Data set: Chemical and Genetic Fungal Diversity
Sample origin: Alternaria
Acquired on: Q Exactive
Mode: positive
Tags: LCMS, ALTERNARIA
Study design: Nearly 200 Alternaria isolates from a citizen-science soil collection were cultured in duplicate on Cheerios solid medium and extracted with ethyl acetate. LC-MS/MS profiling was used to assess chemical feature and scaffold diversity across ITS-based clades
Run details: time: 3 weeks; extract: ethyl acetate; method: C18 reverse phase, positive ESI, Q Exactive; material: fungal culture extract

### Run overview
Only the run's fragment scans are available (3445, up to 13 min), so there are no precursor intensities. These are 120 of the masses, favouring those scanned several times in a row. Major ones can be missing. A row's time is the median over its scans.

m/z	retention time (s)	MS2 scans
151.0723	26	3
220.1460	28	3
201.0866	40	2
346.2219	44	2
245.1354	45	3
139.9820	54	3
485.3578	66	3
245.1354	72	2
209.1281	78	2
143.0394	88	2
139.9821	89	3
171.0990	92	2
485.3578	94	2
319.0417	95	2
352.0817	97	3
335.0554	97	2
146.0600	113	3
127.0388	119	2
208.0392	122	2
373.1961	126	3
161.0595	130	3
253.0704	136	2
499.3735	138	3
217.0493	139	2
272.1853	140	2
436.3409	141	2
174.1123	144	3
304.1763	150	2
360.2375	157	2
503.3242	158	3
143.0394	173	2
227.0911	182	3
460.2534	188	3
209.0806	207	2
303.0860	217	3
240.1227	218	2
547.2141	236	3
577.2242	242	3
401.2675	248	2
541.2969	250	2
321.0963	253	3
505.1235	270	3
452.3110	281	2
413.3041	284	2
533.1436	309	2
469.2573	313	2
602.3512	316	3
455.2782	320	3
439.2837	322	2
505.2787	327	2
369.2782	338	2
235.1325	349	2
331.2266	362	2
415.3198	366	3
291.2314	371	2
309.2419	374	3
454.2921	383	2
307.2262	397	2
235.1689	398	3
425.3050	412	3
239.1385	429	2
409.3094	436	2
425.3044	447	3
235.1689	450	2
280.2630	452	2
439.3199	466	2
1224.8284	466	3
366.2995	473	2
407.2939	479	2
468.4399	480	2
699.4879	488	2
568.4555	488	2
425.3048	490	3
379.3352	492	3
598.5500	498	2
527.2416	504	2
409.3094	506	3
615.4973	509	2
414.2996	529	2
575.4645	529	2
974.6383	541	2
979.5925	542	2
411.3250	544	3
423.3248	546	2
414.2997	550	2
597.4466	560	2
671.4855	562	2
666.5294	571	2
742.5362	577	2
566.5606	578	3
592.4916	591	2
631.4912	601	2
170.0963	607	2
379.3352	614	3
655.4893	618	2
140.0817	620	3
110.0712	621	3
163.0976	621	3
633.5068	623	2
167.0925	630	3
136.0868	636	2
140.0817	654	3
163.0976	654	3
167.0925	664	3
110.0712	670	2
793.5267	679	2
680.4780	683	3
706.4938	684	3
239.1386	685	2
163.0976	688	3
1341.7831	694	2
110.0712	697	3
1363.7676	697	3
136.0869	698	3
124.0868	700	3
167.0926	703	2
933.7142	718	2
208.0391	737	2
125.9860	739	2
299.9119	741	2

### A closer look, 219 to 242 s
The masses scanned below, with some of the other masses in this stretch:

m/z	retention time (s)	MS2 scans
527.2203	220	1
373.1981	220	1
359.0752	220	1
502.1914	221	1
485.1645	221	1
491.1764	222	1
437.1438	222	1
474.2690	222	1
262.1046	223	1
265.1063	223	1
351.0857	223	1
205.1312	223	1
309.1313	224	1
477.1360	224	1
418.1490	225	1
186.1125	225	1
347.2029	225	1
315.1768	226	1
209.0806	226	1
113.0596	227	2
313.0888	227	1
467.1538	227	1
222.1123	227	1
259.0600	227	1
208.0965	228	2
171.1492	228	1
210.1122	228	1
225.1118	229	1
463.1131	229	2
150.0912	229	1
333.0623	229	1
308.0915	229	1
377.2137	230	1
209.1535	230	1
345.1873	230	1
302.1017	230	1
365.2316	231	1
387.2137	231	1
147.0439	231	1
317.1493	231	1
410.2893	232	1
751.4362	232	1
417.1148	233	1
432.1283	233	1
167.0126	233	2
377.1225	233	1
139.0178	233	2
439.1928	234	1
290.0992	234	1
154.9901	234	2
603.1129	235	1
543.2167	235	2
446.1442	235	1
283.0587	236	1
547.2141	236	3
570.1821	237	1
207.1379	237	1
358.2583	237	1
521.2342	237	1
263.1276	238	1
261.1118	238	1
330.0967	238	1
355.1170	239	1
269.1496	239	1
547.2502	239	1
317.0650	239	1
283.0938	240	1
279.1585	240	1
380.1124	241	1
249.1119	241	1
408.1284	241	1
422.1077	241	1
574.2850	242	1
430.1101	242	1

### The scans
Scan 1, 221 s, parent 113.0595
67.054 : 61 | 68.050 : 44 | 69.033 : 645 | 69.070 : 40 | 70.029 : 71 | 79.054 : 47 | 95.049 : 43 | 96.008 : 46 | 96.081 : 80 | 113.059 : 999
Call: Tentatively (Hydroxyethyl)methacrylate, C=C(C)C(=O)OCCO (C6H10O3, [M+H-H2O]+). (p = 0.67).
Peak assignments: 113.059 = C6H9O2+ precursor | 95.049 = C6H7O+ (H2O lost) | 69.070 = C5H9+ (CO2 lost) | 69.033 = C4H5O+ (C2H4O lost) | 67.054 = C5H7+ (CH2O2 lost)
Chance of each structure for C6H10O3 [M+H-H2O]+: (Hydroxyethyl)methacrylate, C=C(C)C(=O)OCCO: 0.67 | not listed: 0.33

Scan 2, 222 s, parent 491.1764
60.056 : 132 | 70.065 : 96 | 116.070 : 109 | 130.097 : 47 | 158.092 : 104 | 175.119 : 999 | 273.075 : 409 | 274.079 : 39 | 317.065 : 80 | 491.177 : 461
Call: C22H27N4O9+; most likely C22H26N4O9 as [M+H]+. No structure assigned. (p = 0.77).
Peak assignments: 491.177 = C22H27N4O9+ precursor | 317.065 = C16H13O7+ | 273.075 = C15H13O5+ | 175.119 = C6H15N4O2+ | 158.092 = C6H12N3O2+ | 130.097 = C5H12N3O+ | 116.070 = C5H10NO2+ | 70.065 = C4H8N+

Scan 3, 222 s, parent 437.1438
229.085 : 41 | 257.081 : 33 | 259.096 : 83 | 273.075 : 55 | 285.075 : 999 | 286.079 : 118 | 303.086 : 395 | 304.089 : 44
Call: Best ion formula, uncertain: C21H25O10+. (p = 0.76).
Peak assignments: 303.086 = C16H15O6+ | 285.075 = C16H13O5+ | 273.075 = C15H13O5+ | 259.096 = C15H15O4+ | 229.085 = C14H13O3+

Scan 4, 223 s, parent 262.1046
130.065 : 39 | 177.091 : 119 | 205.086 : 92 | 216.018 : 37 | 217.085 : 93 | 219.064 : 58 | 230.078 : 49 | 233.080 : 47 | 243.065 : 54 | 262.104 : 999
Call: C12H17NNaO4+; most likely C12H17NO4 as [M+Na]+. No structure assigned. A better scan would help confirm this. (p = 0.74).
Peak assignments: 262.104 = C12H17NNaO4+ precursor | 230.078 = C11H13NNaO3+ (CH4O lost) | 205.086 = C12H13O3+ | 177.091 = C11H13O2+ (CH4NNaO2 lost) | 130.065 = C9H8N+
Chance of each structure for C12H17NO4 [M+Na]+: Dihydroisoflavipucine, Cc1cc2c(c(=O)[nH]1)OC(C(O)CC(C)C)O2: 0.14 | not listed: 0.86

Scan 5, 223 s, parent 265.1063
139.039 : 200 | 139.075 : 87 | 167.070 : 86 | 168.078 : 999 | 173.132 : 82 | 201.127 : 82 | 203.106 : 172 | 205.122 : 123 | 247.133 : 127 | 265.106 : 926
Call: Composition C14H17O5+; not identified further. (p = 0.99). Likely class: Pyrans.
Peak assignments: 265.106 = C14H17O5+ precursor | 203.106 = C13H15O2+ (CH2O3 lost) | 168.078 = C9H12O3+• | 167.070 = C9H11O3+ (C5H6O2 lost) | 139.075 = C8H11O2+ | 139.039 = C7H7O3+

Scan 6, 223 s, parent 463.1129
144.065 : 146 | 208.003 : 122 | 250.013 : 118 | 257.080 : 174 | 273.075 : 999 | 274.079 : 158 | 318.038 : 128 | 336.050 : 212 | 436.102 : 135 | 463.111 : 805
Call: Losses from the precursor: HCN to 436.102. Formula candidates: C24H19N2O8+ 0.56. Assuming C24H19N2O8+: assigned product ions: 436.102 C23H18NO8+, 336.050 C18H10NO6+, 273.075 C15H13O5+, 257.080 C15H13O4+, 144.065 C6H10NO3+. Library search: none.

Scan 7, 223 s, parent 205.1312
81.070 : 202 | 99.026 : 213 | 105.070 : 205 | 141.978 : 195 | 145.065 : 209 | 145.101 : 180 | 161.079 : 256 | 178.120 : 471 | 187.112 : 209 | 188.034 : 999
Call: Losses from the precursor: HCN to 178.120. Fragments with one fitting formula: 81.070 C6H9+. No confident formula. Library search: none.

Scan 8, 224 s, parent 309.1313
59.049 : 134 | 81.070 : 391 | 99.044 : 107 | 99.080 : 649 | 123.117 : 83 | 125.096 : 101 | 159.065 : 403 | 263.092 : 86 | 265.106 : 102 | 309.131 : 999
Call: Fragments with one fitting formula: 159.065 C7H11O4+, 125.096 C8H13O+, 123.117 C9H15+, 99.080 C6H11O+, 99.044 C5H7O2+, 81.070 C6H9+, 59.049 C3H7O+. No confident formula. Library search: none.

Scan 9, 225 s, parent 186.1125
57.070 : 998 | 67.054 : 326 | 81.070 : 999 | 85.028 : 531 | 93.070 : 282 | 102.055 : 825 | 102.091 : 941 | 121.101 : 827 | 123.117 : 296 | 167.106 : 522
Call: C9H16NO3+; most likely C9H15NO3 as [M+H]+. No structure assigned. (p = 0.81).
Peak assignments: 102.091 = C5H12NO+ (C4H4O2 lost) | 102.055 = C4H8NO2+ (C5H8O lost) | 93.070 = C7H9+ (C2H7NO3 lost) | 85.028 = C4H5O2+ | 81.070 = C6H9+ | 67.054 = C5H7+ | 57.070 = C4H9+
Chance of each structure for C9H15NO3 [M+H]+: CC(=O)CC(=O)NC(=O)CC(C)C (in silico): 0.07 | 2-methyl-N-(3-oxobutanoyl)butanamide, CCC(C)C(=O)NC(=O)CC(C)=O: 0.06 | N-(3-oxobutanoyl)pentanamide, CCCCC(=O)NC(=O)CC(C)=O: 0.04 | not listed: 0.83

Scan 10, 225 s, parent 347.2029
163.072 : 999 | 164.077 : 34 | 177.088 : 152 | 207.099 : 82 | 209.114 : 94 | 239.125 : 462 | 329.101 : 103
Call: Tentatively COCNc1nc(N(COC)COC)nc(N(COC)COC)n1 (C13H26N6O5, [M+H]+). (p = 0.69). Likely class: Triazines.
Peak assignments: 177.088 = C7H9N6+ | 163.072 = C6H7N6+
Chance of each structure for C13H26N6O5 [M+H]+: COCNc1nc(N(COC)COC)nc(N(COC)COC)n1: 0.69 | not listed: 0.31

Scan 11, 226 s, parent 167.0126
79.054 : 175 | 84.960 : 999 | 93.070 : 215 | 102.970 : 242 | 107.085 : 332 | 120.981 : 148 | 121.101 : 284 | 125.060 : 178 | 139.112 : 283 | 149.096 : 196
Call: Likely inorganic or metal-containing ion. A better scan would help confirm this. (p = 0.78)

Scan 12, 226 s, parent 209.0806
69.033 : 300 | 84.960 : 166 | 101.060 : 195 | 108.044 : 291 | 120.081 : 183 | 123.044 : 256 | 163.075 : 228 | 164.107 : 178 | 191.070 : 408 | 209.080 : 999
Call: Losses from the precursor: H2O to 191.070, CH2O2 to 163.075. Fragments with one fitting formula: 123.044 C7H7O2+, 101.060 C5H9O2+, 69.033 C4H5O+. No confident formula. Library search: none.

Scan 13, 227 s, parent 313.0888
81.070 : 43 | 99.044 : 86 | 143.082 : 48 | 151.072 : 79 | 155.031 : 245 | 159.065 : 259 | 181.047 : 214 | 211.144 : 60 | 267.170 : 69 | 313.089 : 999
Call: Losses from the precursor: C5H8O4 to 181.047. Fragments with one fitting formula: 159.065 C7H11O4+, 143.082 C6H11N2O2+, 99.044 C5H7O2+, 81.070 C6H9+. Formula candidates: C10H13N6O6+ 0.42. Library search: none.

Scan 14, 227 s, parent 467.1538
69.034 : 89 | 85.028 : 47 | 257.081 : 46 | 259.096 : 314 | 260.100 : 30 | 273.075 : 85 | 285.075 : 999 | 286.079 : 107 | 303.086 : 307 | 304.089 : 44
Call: C22H27O11+; most likely C22H26O11 as [M+H]+. No structure assigned. (p = 0.86). Likely class: Benzene and substituted derivatives.
Peak assignments: 303.086 = C16H15O6+ | 285.075 = C16H13O5+ | 273.075 = C15H13O5+ | 259.096 = C15H15O4+ | 257.081 = C15H13O4+ | 85.028 = C4H5O2+ | 69.034 = C4H5O+

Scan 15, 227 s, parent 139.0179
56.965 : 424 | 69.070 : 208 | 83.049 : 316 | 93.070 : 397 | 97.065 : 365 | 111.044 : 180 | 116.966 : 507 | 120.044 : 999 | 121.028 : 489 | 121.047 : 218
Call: Probably not a sample metabolite as such: calcium adduct ion, CaC4H7N2O+. A better scan would help confirm this. (p = 0.77)

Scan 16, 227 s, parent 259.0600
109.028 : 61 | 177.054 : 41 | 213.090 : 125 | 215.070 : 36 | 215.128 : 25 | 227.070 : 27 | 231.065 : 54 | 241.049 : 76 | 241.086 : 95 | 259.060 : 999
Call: Best ion formula, uncertain: C14H11O5+. (p = 0.70).
Peak assignments: 259.060 = C14H11O5+ precursor | 241.049 = C14H9O4+ (H2O lost) | 231.065 = C13H11O4+ (CO lost) | 215.070 = C13H11O3+ (CO2 lost) | 177.054 = C10H9O3+ (C4H2O2 lost) | 109.028 = C6H5O2+

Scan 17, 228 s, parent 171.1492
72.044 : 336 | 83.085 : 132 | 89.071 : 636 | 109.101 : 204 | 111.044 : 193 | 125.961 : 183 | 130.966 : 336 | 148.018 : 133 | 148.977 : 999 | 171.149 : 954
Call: Best ion formula, uncertain: C9H19N2O+.

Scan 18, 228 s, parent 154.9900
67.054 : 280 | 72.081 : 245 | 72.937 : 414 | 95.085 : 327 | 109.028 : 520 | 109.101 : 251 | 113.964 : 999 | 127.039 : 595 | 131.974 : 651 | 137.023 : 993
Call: Probably not a sample metabolite as such: iron adduct ion, FeC4H7N2O+. (p = 0.93)

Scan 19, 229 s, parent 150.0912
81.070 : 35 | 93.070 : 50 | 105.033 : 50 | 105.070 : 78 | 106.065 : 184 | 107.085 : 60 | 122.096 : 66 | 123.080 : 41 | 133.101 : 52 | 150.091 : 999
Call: Composition C9H12NO+; not identified further. (p = 0.99).
Peak assignments: 150.091 = C9H12NO+ precursor | 123.080 = C8H11O+ (HCN lost) | 122.096 = C8H12N+ (CO lost) | 107.085 = C8H11+ (HNCO lost) | 106.065 = C7H8N+ (C2H4O lost) | 105.070 = C8H9+ (CH3NO lost) | 105.033 = C7H5O+ (C2H7N lost) | 93.070 = C7H9+ (C2H3NO lost) | 81.070 = C6H9+ (C3H3NO lost)

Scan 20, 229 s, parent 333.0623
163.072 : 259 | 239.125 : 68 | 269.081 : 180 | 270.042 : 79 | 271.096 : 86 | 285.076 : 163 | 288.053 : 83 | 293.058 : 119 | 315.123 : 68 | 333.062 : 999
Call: Likely metal adduct ion. (p = 0.57)

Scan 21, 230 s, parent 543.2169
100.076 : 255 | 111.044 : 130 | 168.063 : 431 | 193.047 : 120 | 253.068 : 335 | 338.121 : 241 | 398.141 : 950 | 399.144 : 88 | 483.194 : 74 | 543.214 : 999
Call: Fragments with one fitting formula: 111.044 C6H7O2+, 100.076 C5H10NO+. No confident formula. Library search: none.

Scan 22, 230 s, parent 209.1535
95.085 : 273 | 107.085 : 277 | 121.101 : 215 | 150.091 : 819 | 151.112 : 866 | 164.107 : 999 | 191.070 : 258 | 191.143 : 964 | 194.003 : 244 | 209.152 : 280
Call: C13H21O2+; most likely C13H20O2 as [M+H]+. No structure assigned. (p = 0.75).
Peak assignments: 209.152 = C13H21O2+ precursor | 191.143 = C13H19O+ (H2O lost) | 151.112 = C10H15O+ (C3H6O lost) | 107.085 = C8H11+ | 95.085 = C7H11+
Chance of each structure for C13H20O2 [M+H]+: CC(=O)C=CC12OC1(C)CCCC2(C)C: 0.10 | 3,3,5-trimethyl-4-[(E)-3-oxobut-1-enyl]cyclohexan-1-one, CC(=O)C=CC1C(C)CC(=O)CC1(C)C: 0.06 | not listed: 0.84

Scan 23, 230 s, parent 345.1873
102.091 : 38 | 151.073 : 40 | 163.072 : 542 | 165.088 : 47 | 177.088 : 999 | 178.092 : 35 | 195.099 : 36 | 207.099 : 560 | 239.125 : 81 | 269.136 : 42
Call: No confident formula. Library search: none.

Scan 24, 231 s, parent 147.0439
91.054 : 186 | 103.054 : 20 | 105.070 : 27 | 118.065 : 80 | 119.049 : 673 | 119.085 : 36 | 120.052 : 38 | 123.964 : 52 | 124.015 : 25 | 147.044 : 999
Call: Composition C9H7O2+; not identified further. (p = 1.00).
Peak assignments: 147.044 = C9H7O2+ precursor | 119.049 = C8H7O+ (CO lost) | 91.054 = C7H7+ (C2O2 lost)

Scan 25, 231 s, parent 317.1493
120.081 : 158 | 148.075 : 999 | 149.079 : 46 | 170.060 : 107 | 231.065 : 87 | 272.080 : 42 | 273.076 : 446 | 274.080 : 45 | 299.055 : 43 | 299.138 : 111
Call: Best ion formula, uncertain: C17H21N2O4+. (p = 0.81).
Peak assignments: 299.138 = C17H19N2O3+ (H2O lost) | 231.065 = C13H11O4+ (C4H10N2 lost) | 170.060 = C11H8NO+ | 148.075 = C9H10NO+ | 120.081 = C8H10N+

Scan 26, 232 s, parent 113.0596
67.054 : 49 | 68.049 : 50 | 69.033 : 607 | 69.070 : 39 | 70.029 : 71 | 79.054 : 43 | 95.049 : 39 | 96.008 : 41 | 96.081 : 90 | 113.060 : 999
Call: Composition C6H9O2+; not identified further. (p = 1.00).
Peak assignments: 113.060 = C6H9O2+ precursor | 95.049 = C6H7O+ (H2O lost) | 69.070 = C5H9+ (CO2 lost) | 69.033 = C4H5O+ (C2H4O lost) | 67.054 = C5H7+ (CH2O2 lost)
Chance of each structure for C6H10O3 [M+H-H2O]+: (Hydroxyethyl)methacrylate, C=C(C)C(=O)OCCO: 0.39 | not listed: 0.61

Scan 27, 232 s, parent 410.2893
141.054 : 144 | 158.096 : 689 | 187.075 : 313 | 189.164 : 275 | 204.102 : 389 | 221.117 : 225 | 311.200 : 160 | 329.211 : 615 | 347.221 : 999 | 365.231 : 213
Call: Best ion formula, uncertain: C23H40NO5+. (p = 0.77).
Peak assignments: 365.231 = C21H33O5+ (C2H7N lost) | 347.221 = C21H31O4+ | 329.211 = C21H29O3+ | 311.200 = C21H27O2+ | 221.117 = C13H17O3+ | 204.102 = C12H14NO2+ | 189.164 = C14H21+ | 187.075 = C12H11O2+ | 158.096 = C11H12N+ | 141.054 = C7H9O3+

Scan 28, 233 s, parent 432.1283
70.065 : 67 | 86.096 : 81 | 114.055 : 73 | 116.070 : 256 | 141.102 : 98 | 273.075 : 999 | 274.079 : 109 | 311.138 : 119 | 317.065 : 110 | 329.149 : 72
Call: Fragments with one fitting formula: 141.102 C7H13N2O+, 116.070 C5H10NO2+, 114.055 C5H8NO2+, 86.096 C5H12N+, 70.065 C4H8N+. No confident formula. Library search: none.

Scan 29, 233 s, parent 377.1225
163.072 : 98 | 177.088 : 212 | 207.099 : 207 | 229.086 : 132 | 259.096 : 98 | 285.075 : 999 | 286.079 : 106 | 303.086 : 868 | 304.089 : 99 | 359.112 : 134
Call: C19H21O8+; most likely C19H20O8 as [M+H]+. No structure assigned. (p = 0.78).
Peak assignments: 359.112 = C19H19O7+ (H2O lost) | 303.086 = C16H15O6+ (C3H6O2 lost) | 285.075 = C16H13O5+ (C3H8O3 lost) | 259.096 = C15H15O4+ | 229.086 = C14H13O3+

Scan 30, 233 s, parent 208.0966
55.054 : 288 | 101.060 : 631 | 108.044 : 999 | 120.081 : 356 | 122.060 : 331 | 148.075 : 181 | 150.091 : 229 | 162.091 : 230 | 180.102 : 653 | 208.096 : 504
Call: Composition C11H14NO3+; not identified further. (p = 0.99).
Peak assignments: 208.096 = C11H14NO3+ precursor | 180.102 = C10H14NO2+ (CO lost) | 162.091 = C10H12NO+ (CH2O2 lost) | 150.091 = C9H12NO+ (C2H2O2 lost) | 148.075 = C9H10NO+ (C2H4O2 lost) | 122.060 = C7H8NO+ (C4H6O2 lost) | 120.081 = C8H10N+ (C3H4O3 lost) | 108.044 = C6H6NO+ | 101.060 = C5H9O2+ | 55.054 = C4H7+

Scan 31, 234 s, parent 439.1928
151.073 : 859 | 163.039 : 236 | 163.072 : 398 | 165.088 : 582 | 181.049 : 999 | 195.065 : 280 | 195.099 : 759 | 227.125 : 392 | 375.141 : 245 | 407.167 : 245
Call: Losses from the precursor: CH4O to 407.167. Formula candidates: C20H32NaO9+ 0.21. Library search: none.

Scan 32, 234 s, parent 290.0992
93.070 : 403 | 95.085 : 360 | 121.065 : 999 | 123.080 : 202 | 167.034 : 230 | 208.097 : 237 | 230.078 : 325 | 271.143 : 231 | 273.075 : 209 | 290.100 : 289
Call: Best ion formula, uncertain: C13H17NNaO5+. (p = 0.80).
Peak assignments: 290.100 = C13H17NNaO5+ precursor | 230.078 = C11H13NNaO3+ (C2H4O2 lost) | 208.097 = C11H14NO3+ (C2H3NaO2 lost) | 167.034 = C8H7O4+ | 123.080 = C8H11O+ | 121.065 = C8H9O+ | 95.085 = C7H11+ | 93.070 = C7H9+

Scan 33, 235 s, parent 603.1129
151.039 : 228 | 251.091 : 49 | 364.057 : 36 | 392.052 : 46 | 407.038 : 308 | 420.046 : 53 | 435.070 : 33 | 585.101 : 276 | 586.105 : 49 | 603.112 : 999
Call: Losses from the precursor: H2O to 585.101. No confident formula. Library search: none.

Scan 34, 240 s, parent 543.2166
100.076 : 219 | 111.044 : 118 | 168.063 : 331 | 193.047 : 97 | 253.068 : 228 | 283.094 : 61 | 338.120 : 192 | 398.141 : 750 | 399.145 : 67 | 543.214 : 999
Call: Fragments with one fitting formula: 111.044 C6H7O2+, 100.076 C5H10NO+. No confident formula. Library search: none.

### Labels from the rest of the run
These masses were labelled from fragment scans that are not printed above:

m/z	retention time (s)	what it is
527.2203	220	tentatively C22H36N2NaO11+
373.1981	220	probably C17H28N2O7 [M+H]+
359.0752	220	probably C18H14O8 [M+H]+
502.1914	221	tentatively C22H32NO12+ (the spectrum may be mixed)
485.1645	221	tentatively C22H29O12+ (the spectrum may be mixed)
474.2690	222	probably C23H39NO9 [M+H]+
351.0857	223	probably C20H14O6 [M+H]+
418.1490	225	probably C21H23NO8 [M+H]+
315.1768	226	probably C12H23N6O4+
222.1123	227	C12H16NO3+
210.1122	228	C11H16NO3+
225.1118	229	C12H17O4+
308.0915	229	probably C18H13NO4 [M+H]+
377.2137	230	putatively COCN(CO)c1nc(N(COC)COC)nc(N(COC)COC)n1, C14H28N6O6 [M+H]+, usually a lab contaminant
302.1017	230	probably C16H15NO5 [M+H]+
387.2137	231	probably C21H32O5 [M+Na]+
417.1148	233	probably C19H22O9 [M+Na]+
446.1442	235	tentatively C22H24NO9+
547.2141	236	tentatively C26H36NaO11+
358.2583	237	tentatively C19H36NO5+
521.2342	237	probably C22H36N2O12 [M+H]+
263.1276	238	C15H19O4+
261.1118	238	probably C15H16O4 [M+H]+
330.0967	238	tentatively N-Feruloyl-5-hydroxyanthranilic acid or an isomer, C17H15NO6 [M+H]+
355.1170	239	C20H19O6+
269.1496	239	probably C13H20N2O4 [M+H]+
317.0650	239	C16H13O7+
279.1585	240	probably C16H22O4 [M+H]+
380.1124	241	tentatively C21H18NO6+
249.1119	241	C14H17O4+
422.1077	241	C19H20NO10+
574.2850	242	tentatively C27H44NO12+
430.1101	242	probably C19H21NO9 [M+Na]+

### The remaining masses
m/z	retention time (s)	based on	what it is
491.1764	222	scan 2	probably C22H26N4O9 [M+H]+
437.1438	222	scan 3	tentatively C21H25O10+
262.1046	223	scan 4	probably C12H17NO4 [M+Na]+
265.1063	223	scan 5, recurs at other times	C14H17O5+ (perhaps background, or a peak's tail)
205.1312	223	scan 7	unassigned
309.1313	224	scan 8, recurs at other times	unassigned (perhaps background, or a peak's tail)
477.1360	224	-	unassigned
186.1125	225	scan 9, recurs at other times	probably C9H15NO3 [M+H]+ (perhaps background, or a peak's tail)
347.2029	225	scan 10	tentatively COCNc1nc(N(COC)COC)nc(N(COC)COC)n1, C13H26N6O5 [M+H]+, usually a lab contaminant
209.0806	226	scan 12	unassigned
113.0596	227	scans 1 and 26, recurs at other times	tentatively (Hydroxyethyl)methacrylate, C6H10O3 [M+H-H2O]+, usually a lab contaminant (perhaps background, or a peak's tail)
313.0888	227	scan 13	unassigned
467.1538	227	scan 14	probably C22H26O11 [M+H]+
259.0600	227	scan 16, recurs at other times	tentatively C14H11O5+ (perhaps background, or a peak's tail)
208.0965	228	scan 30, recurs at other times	C11H14NO3+ (perhaps background, or a peak's tail)
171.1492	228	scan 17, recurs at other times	tentatively C9H19N2O+ (perhaps background, or a peak's tail)
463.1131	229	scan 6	unassigned
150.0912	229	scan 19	C9H12NO+
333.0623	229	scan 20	probably a metal adduct ion
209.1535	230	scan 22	probably C13H20O2 [M+H]+
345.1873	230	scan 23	unassigned
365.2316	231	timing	probably [M+H]+ of the molecule that gives 387.2137 (C21H32O5)
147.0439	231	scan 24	C9H7O2+
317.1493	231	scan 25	tentatively C17H21N2O4+
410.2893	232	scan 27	tentatively C23H40NO5+
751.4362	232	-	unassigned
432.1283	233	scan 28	unassigned
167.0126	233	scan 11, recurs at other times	probably an inorganic or metal-containing ion (perhaps background, or a peak's tail)
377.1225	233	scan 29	probably C19H20O8 [M+H]+
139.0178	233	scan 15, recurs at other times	probably a calcium adduct ion (perhaps background, or a peak's tail)
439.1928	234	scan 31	unassigned
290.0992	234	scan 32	tentatively C13H17NNaO5+
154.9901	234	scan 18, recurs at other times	probably an iron adduct ion (perhaps background, or a peak's tail)
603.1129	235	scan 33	unassigned
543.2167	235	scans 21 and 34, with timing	probably [M+Na]+ of the molecule that gives 521.2342 (C22H36N2O12)
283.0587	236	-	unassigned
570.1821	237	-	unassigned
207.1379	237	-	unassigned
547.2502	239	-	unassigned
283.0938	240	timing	probably [M+Na]+ of the molecule that gives 261.1118 (C15H16O4)
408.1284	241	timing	probably [M+H]+ of the molecule that gives 430.1101 (C19H21NO9)

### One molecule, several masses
- At 231 s, 2 masses probably come from one molecule, C21H32O5: 387.2137 [M+Na]+ and 365.2316 [M+H]+.
- At 237 s, 2 masses probably come from one molecule, C22H36N2O12: 521.2342 [M+H]+ and 543.2167 [M+Na]+.
- At 238 s, 2 masses probably come from one molecule, C15H16O4: 261.1118 [M+H]+ and 283.0938 [M+Na]+.
- At 242 s, 2 masses probably come from one molecule, C19H21NO9: 430.1101 [M+Na]+ and 408.1284 [M+H]+.